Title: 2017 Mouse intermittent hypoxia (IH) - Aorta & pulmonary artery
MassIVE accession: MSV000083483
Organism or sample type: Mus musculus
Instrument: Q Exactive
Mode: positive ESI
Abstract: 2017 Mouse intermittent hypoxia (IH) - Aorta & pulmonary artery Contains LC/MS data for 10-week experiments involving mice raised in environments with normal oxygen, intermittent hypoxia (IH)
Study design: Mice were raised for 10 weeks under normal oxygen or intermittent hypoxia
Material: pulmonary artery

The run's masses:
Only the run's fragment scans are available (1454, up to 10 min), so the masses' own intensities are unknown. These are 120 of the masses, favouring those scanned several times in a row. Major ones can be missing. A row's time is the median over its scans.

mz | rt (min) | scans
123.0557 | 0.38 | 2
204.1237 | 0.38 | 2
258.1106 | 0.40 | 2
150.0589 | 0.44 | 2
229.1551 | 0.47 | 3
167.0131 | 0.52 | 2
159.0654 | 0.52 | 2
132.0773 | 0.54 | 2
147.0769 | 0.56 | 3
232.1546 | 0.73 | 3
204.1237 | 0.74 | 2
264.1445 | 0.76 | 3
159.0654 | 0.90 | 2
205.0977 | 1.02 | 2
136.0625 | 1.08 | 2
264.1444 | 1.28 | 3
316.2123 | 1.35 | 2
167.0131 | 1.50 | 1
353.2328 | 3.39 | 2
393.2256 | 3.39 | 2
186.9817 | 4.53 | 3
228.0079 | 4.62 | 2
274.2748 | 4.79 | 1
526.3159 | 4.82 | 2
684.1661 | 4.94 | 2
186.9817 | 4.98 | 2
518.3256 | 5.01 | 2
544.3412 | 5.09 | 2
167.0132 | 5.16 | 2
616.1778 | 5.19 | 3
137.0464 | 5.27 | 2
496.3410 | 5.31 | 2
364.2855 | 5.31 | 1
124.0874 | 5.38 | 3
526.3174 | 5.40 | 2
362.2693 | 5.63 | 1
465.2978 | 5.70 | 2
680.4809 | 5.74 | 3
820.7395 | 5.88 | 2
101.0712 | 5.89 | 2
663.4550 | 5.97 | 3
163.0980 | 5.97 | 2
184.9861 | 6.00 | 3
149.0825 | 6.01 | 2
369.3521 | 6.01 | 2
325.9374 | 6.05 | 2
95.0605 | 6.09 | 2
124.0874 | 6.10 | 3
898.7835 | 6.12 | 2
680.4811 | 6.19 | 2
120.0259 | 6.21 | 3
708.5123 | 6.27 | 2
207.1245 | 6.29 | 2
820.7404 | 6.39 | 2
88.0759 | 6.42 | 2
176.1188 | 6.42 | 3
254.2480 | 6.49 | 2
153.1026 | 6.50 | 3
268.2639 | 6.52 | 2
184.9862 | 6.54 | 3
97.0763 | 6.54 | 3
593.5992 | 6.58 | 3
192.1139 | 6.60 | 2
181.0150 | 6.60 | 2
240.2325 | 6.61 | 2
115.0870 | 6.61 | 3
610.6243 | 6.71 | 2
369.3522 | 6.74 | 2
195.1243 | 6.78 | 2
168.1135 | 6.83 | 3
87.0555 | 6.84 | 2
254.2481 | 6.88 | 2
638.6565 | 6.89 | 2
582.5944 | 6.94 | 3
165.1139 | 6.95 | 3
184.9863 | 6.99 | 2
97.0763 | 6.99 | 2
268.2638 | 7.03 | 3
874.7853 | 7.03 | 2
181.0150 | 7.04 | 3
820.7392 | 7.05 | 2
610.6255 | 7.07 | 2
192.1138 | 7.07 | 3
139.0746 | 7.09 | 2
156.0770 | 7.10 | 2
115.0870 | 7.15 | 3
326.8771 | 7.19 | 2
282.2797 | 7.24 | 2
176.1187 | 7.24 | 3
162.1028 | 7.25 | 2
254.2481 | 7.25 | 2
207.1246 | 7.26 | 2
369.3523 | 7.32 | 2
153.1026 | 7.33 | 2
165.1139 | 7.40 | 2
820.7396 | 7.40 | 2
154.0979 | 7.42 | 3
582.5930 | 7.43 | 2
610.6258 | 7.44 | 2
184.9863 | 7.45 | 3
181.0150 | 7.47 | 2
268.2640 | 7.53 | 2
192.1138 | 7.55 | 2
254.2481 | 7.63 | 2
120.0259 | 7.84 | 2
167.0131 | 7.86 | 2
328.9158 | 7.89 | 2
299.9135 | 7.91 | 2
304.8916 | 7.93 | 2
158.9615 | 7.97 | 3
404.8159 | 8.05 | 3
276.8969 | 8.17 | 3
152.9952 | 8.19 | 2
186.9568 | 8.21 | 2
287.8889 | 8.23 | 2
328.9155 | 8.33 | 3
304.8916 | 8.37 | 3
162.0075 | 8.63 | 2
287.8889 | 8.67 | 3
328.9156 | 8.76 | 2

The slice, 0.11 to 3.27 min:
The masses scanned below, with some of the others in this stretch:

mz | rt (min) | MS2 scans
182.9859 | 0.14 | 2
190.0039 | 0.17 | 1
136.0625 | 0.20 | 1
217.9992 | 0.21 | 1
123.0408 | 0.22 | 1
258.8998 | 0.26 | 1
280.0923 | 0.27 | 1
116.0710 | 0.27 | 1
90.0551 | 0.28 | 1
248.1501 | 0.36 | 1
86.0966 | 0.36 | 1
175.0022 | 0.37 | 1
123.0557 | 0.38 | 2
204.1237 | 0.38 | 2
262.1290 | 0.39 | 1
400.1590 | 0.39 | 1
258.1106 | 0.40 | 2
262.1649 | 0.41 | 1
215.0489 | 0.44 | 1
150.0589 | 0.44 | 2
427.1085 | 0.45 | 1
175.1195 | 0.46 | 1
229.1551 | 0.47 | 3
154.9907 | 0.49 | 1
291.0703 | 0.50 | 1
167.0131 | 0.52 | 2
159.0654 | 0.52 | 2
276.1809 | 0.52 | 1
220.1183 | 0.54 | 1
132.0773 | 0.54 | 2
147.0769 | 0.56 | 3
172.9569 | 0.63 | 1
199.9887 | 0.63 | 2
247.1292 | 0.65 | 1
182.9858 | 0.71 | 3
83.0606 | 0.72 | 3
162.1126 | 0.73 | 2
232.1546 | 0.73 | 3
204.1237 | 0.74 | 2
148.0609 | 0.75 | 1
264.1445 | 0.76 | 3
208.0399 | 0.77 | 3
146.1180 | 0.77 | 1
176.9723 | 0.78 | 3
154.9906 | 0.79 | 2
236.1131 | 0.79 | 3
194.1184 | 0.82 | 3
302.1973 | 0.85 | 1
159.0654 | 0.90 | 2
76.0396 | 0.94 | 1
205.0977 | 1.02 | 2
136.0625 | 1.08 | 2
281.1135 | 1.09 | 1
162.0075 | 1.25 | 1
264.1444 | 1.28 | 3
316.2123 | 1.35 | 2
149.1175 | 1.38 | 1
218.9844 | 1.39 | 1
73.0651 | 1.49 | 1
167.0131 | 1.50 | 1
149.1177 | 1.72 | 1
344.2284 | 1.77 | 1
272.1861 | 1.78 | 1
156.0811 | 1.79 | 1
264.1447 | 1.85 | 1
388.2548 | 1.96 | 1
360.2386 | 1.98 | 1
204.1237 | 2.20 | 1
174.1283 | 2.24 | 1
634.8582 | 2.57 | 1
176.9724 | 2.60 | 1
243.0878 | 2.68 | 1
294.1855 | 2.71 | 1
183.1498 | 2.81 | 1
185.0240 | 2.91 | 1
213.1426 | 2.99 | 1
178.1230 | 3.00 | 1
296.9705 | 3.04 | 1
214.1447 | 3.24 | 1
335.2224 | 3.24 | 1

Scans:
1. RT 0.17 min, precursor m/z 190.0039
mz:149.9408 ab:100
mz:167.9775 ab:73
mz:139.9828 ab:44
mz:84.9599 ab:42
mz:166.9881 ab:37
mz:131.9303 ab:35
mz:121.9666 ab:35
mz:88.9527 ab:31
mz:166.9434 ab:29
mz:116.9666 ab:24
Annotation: Reads as inorganic or metal-containing ion. Estimated probability 0.80.

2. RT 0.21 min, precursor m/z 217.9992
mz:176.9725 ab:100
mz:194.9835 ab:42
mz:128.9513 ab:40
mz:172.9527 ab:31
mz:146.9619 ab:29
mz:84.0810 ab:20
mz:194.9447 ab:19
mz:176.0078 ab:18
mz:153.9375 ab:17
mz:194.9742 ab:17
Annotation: Reads as inorganic or metal-containing ion. Estimated probability 0.80.

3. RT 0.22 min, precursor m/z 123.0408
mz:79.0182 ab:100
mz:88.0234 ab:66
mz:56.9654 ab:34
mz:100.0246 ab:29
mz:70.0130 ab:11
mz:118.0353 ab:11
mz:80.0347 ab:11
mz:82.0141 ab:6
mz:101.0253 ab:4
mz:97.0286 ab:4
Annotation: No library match. No formula scored well. Precursor loses HNCO to 80.0347.

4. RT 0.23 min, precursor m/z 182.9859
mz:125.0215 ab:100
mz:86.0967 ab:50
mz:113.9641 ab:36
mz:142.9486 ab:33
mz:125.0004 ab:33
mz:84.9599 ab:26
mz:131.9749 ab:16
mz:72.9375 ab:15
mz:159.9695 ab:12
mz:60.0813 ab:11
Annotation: Reads as inorganic or metal-containing ion. Estimated probability 0.80.

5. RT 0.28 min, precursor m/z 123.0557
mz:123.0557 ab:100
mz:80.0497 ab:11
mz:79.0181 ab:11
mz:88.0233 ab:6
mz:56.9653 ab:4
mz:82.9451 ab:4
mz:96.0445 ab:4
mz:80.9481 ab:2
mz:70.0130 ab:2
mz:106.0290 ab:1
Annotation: Tentatively Nicotinamide, NC(=O)c1cccnc1 (C6H6N2O, [M+H]+). Estimated probability 0.69.
Peaks:
  79.0181 = C5H3O+ (loss of CH4N2)
  80.0497 = C5H6N+ (loss of HNCO)
  96.0445 = C5H6NO+ (loss of HCN)
  106.0290 = C6H4NO+ (loss of NH3)
  123.0557 = C6H7N2O+ precursor
Chance of each structure for C6H6N2O [M+H]+:
  0.69 Nicotinamide, NC(=O)c1cccnc1
  0.31 something else

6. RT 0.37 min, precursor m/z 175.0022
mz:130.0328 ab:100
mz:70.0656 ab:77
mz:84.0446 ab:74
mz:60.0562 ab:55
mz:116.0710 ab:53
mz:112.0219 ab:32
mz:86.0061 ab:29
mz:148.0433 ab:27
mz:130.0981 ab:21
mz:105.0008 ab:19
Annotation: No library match. No formula scored well.

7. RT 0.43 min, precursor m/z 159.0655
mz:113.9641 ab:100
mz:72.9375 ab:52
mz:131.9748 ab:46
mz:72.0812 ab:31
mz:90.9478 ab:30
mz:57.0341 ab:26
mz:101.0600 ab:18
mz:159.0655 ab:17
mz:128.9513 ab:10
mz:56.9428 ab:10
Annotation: The ion is C7H11O4+. May be an in-source fragment. Much of the strong signal is not assigned to this ion.

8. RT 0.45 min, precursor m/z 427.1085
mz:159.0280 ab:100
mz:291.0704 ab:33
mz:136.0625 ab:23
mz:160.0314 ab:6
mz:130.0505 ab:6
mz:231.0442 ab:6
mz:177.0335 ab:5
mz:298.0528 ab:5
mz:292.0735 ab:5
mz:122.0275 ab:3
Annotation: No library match. No formula scored well. By mass alone: 136.0625 C5H6N5+, 130.0505 C5H8NO3+.

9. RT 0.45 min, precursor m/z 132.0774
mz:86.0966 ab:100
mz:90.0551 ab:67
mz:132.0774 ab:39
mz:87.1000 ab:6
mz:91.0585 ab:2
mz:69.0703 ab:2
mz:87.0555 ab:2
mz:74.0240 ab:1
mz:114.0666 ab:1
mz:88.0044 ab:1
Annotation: The ion is C4H10N3O2+.

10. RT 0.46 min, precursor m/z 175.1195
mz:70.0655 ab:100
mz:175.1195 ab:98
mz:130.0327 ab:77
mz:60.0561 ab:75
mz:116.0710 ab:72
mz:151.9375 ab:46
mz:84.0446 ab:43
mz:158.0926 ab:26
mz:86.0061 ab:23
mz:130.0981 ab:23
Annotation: Tentatively Arginine, NC(N)=NCCCC(N)C(=O)O (C6H14N4O2, [M+H]+). Estimated probability 0.50. Likely class: Carboxylic acids and derivatives.
Peaks:
  70.0655 = C4H8N+
  84.0446 = C4H6NO+ (loss of C2H9N3O)
  116.0710 = C5H10NO2+ (loss of CH5N3)
  130.0981 = C5H12N3O+ (loss of CH3NO)
  158.0926 = C6H12N3O2+ (loss of NH3)
  175.1195 = C6H15N4O2+ precursor
Chance of each structure for C6H14N4O2 [M+H]+:
  0.50 Arginine, NC(N)=NCCCC(N)C(=O)O
  0.50 something else

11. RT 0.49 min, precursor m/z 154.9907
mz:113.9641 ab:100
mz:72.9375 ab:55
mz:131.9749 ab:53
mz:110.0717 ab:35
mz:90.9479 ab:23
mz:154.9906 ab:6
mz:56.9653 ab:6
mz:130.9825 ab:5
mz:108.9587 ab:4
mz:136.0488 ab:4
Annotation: Reads as inorganic or metal-containing ion. Estimated probability 0.80.

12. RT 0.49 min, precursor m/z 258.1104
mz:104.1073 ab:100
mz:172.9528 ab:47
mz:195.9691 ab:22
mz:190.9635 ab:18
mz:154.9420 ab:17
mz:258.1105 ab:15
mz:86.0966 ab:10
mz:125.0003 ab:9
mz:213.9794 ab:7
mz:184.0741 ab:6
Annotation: Tentative composition C8H21NO6P+. Estimated probability 0.85. Likely class: Glycerophospholipids.
Peaks:
  86.0966 = C5H12N+
  104.1073 = C5H14NO+
  125.0003 = C2H6O4P+
  184.0741 = C5H15NO4P+ (loss of C3H6O2)
  258.1105 = C8H21NO6P+ precursor

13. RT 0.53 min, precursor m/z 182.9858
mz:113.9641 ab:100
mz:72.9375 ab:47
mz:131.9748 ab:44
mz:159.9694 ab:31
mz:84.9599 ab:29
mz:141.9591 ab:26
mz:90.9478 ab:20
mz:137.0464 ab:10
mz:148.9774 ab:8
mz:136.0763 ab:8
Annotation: Reads as inorganic or metal-containing ion. Estimated probability 0.80.

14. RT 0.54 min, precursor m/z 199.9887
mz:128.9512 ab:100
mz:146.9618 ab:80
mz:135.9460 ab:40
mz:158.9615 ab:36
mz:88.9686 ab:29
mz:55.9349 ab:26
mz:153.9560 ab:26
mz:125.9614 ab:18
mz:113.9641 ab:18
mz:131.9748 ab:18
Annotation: Reads as inorganic or metal-containing ion. Estimated probability 0.80.

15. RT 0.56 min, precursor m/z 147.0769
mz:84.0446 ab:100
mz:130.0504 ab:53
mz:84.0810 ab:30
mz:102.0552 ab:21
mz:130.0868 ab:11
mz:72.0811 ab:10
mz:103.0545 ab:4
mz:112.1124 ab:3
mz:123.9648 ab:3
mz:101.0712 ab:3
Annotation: Likely Glutamine, NC(=O)CCC(N)C(=O)O (C5H10N2O3, [M+H]+). Estimated probability 0.88.
Peaks:
  72.0811 = C4H10N+ (loss of CHNO3)
  84.0446 = C4H6NO+ (loss of CH5NO2)
  102.0552 = C4H8NO2+ (loss of CH3NO)
  130.0504 = C5H8NO3+ (loss of NH3)
Chance of each structure for C5H10N2O3 [M+H]+:
  0.88 Glutamine, NC(=O)CCC(N)C(=O)O
  0.12 something else

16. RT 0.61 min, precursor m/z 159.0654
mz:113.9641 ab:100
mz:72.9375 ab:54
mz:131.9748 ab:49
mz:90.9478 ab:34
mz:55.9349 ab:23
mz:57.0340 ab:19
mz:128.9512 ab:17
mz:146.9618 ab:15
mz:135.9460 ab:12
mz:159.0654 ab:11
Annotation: The ion is C7H11O4+. May be an in-source fragment. Much of the strong signal is not assigned to this ion.

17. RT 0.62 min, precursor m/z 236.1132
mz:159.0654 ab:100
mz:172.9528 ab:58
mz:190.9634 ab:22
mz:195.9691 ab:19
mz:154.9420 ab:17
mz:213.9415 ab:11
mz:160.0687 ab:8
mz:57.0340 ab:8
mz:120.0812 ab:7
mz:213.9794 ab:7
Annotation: Likely triacetin, CC(=O)OCC(COC(C)=O)OC(C)=O (C9H14O6, [M+NH4]+). Much of the strong signal is not assigned to this ion.

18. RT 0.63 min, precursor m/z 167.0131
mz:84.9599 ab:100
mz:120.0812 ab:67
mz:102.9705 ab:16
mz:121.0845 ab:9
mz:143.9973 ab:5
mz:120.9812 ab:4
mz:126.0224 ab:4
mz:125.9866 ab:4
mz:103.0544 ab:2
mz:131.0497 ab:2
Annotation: Probably not a sample metabolite as such: calcium adduct ion, CaC5H7N2O2+. Estimated probability 0.86.

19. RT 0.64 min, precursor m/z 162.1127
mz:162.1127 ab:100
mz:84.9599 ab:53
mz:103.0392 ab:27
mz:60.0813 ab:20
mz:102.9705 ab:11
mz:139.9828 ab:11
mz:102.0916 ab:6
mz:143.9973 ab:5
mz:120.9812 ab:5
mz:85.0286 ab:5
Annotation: The ion is C7H16NO3+.

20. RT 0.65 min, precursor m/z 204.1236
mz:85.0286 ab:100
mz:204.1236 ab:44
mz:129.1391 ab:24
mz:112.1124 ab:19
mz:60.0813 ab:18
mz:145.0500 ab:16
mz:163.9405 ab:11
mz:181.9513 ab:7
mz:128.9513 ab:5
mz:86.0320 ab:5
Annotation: Tentatively Acetylcarnitine, CC(=O)OC(CC(=O)O)C[N+](C)(C)C or a related isomer (C9H18NO4, [M]+). Estimated probability 0.67.
Peaks:
  60.0813 = C3H10N+
  85.0286 = C4H5O2+
  112.1124 = C7H14N+ (loss of C2H4O4)
  145.0500 = C6H9O4+ (loss of C3H9N)
  204.1236 = C9H18NO4+ precursor

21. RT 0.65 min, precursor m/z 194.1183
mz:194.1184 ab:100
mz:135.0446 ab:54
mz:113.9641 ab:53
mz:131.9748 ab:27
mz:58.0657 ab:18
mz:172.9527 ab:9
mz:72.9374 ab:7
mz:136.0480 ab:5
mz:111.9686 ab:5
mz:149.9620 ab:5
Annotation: Likely formula C11H15NO2 ([M+H]+, ion C11H16NO2+).

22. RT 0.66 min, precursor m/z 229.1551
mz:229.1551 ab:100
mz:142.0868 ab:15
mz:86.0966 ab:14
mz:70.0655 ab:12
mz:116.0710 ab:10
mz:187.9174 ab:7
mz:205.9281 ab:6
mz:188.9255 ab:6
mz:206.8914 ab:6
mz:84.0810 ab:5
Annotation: Likely formula C11H20N2O3 ([M+H]+, ion C11H21N2O3+). Estimated probability 0.78. Likely class: Carboxylic acids and derivatives.
Peaks:
  70.0655 = C4H8N+
  84.0810 = C5H10N+
  86.0966 = C5H12N+
  116.0710 = C5H10NO2+
  142.0868 = C7H12NO2+ (loss of C4H9NO)
  229.1551 = C11H21N2O3+ precursor

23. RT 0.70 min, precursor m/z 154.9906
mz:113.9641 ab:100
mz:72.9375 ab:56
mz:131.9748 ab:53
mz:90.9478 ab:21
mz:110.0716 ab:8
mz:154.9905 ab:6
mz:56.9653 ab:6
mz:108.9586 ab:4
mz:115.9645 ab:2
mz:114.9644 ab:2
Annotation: Reads as inorganic or metal-containing ion. Estimated probability 0.80.

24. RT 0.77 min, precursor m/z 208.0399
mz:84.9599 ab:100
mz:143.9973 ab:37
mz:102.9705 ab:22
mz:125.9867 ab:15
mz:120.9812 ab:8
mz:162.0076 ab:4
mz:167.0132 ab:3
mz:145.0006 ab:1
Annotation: Probably not a sample metabolite as such: calcium adduct ion, CaC7H10N3O2+. Estimated probability 0.80.

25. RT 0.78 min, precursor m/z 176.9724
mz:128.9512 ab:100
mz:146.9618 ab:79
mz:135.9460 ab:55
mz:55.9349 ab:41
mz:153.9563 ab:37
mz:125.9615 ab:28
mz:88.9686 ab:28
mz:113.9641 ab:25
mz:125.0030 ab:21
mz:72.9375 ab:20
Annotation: Reads as inorganic or metal-containing ion. Estimated probability 0.80.

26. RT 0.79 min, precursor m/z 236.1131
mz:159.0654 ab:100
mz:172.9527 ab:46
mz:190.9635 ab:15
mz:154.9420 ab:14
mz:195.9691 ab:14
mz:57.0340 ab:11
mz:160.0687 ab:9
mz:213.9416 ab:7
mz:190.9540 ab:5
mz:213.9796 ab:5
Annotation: Likely triacetin, CC(=O)OCC(COC(C)=O)OC(C)=O (C9H14O6, [M+NH4]+). Estimated probability 0.72.
Peaks:
  57.0340 = C3H5O+
  159.0654 = C7H11O4+ (loss of C2H7NO2)
Chance of each structure for C9H14O6 [M+NH4]+:
  0.72 triacetin, CC(=O)OCC(COC(C)=O)OC(C)=O
  0.05 1,1-diacetyloxypropan-2-yl acetate, CC(=O)OC(C)C(OC(C)=O)OC(C)=O
  0.03 (5-acetyloxy-1,4-dioxan-2-yl)methyl acetate, CC(=O)OCC1COC(OC(C)=O)CO1
  0.03 3,3-diacetyloxypropyl acetate, CC(=O)OCCC(OC(C)=O)OC(C)=O
  0.17 something else

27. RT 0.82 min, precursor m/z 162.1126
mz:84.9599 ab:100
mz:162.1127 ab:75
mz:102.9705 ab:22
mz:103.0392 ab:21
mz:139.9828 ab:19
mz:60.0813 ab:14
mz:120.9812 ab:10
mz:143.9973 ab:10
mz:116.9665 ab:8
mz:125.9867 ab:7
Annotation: The ion is C7H16NO3+. Much of the strong signal is not assigned to this ion.

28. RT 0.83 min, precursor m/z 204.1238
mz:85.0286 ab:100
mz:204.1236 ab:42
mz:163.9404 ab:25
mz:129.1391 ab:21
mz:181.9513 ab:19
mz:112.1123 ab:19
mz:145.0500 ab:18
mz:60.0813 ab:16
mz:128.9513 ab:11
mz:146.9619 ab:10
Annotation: The ion is C9H18NO4+. This scan alone may not settle the call. Estimated probability 0.93.
Peaks:
  60.0813 = C3H10N+
  85.0286 = C4H5O2+
  112.1123 = C7H14N+ (loss of C2H4O4)
  145.0500 = C6H9O4+ (loss of C3H9N)
  204.1236 = C9H18NO4+ precursor

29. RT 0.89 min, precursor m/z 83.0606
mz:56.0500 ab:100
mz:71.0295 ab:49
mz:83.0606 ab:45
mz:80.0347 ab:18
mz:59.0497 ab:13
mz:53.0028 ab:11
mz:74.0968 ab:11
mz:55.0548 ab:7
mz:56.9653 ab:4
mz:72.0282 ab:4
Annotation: Likely formula C4H6N2 ([M+H]+, ion C4H7N2+).

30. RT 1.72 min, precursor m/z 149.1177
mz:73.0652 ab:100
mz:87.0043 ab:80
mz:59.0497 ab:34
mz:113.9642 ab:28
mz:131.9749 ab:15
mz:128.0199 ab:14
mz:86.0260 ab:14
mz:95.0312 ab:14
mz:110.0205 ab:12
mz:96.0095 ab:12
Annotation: Likely formula C7H16O3 ([M+H]+, ion C7H17O3+). Much of the strong signal is not assigned to this ion.

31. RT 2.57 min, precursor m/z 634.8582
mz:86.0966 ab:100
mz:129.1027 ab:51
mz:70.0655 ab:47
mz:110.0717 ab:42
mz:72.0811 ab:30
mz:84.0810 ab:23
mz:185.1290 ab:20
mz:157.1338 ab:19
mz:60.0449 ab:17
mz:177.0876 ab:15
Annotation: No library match. No formula scored well. By mass alone: 157.1338 C8H17N2O+, 129.1027 C6H13N2O+, 110.0717 C5H8N3+, 86.0966 C5H12N+, 84.0810 C5H10N+, 72.0811 C4H10N+, 70.0655 C4H8N+, 60.0449 C2H6NO+.

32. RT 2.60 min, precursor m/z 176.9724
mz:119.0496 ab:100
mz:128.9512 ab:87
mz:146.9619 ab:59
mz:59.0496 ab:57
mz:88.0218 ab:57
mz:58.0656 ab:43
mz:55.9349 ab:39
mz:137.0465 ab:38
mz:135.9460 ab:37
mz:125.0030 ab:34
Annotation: Reads as inorganic or metal-containing ion. Estimated probability 0.80.

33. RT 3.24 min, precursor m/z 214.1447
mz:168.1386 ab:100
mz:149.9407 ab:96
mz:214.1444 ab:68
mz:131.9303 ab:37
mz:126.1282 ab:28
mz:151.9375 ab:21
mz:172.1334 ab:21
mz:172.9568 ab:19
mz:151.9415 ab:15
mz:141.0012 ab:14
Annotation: Likely formula C11H19NO3 ([M+H]+, ion C11H20NO3+). Much of the strong signal is not assigned to this ion.

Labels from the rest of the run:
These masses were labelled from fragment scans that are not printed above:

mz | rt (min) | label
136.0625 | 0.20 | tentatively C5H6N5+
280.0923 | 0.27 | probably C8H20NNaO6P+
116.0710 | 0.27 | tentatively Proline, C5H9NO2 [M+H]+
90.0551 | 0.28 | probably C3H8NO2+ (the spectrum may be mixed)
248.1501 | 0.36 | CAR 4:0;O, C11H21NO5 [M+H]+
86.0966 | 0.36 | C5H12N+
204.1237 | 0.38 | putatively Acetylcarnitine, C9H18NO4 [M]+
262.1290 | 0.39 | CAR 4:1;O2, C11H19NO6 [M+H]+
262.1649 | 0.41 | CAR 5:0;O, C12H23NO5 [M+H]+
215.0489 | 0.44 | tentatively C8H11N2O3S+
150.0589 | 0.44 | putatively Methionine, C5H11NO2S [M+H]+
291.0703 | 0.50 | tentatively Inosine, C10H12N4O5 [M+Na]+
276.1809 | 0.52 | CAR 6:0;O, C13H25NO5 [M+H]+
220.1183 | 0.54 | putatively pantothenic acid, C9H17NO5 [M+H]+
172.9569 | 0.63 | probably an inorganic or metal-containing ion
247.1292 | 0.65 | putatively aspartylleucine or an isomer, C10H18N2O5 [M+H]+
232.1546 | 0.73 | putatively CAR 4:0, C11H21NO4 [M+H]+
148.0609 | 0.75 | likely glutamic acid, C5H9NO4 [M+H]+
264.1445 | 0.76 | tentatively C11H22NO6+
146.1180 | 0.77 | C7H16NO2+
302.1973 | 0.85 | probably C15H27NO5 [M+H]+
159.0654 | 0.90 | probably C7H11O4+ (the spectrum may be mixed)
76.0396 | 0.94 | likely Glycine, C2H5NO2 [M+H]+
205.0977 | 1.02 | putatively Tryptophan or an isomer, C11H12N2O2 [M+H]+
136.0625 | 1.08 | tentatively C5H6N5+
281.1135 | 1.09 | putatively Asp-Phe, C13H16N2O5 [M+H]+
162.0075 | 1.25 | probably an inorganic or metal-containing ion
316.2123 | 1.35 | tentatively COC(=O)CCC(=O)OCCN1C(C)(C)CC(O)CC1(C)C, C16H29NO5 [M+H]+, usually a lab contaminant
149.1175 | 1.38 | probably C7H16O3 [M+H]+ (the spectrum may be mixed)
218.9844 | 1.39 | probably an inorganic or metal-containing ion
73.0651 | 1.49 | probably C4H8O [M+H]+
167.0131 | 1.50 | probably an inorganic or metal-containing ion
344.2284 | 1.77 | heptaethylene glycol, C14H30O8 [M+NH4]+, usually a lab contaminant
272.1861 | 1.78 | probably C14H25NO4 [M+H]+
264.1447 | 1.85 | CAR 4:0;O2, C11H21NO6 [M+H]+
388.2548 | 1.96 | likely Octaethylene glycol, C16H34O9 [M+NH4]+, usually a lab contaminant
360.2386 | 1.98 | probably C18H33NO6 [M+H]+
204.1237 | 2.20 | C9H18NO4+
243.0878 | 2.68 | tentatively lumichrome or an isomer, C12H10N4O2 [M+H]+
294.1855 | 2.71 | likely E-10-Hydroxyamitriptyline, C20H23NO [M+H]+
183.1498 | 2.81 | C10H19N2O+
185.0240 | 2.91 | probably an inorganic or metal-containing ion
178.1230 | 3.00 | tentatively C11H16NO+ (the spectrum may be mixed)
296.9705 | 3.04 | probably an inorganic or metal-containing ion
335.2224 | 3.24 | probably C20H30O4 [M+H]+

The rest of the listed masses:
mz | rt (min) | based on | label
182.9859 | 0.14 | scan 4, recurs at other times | probably an inorganic or metal-containing ion (perhaps background, or a peak's tail)
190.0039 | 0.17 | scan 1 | probably an inorganic or metal-containing ion
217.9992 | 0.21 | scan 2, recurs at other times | probably an inorganic or metal-containing ion (perhaps background, or a peak's tail)
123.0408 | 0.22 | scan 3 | no label
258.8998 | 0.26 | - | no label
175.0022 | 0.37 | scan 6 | no label
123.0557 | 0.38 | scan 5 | tentatively Nicotinamide, C6H6N2O [M+H]+
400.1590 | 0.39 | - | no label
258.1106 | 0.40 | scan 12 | tentatively C8H21NO6P+
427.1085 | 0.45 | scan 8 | no label
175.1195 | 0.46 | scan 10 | tentatively Arginine, C6H14N4O2 [M+H]+
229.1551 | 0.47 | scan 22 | probably C11H20N2O3 [M+H]+
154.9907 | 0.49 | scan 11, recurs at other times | probably an inorganic or metal-containing ion (perhaps background, or a peak's tail)
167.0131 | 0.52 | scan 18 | probably a calcium adduct ion
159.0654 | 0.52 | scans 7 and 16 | probably C7H11O4+ (the spectrum may be mixed)
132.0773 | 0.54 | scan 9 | probably C4H10N3O2+
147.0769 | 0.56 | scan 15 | likely Glutamine, C5H10N2O3 [M+H]+
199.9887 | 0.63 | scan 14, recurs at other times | probably an inorganic or metal-containing ion (perhaps background, or a peak's tail)
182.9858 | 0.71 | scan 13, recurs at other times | probably an inorganic or metal-containing ion (perhaps background, or a peak's tail)
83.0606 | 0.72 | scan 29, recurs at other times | probably C4H6N2 [M+H]+ (perhaps background, or a peak's tail)
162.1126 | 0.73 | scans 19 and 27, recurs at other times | probably C7H16NO3+ (perhaps background, or a peak's tail)
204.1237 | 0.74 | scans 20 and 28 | tentatively Acetylcarnitine or an isomer, C9H18NO4 [M]+
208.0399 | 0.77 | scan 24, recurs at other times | probably a calcium adduct ion (perhaps background, or a peak's tail)
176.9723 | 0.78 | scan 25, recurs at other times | probably an inorganic or metal-containing ion (perhaps background, or a peak's tail)
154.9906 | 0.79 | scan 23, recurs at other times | probably an inorganic or metal-containing ion (perhaps background, or a peak's tail)
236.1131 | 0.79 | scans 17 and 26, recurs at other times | likely triacetin, C9H14O6 [M+NH4]+ (the spectrum may be mixed) (perhaps background, or a peak's tail)
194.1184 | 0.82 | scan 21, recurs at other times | probably C11H15NO2 [M+H]+ (perhaps background, or a peak's tail)
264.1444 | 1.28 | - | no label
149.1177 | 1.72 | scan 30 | probably C7H16O3 [M+H]+ (the spectrum may be mixed)
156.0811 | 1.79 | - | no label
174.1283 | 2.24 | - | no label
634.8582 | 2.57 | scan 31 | no label
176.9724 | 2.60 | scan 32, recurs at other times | probably an inorganic or metal-containing ion (perhaps background, or a peak's tail)
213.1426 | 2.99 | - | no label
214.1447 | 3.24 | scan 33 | probably C11H19NO3 [M+H]+ (the spectrum may be mixed)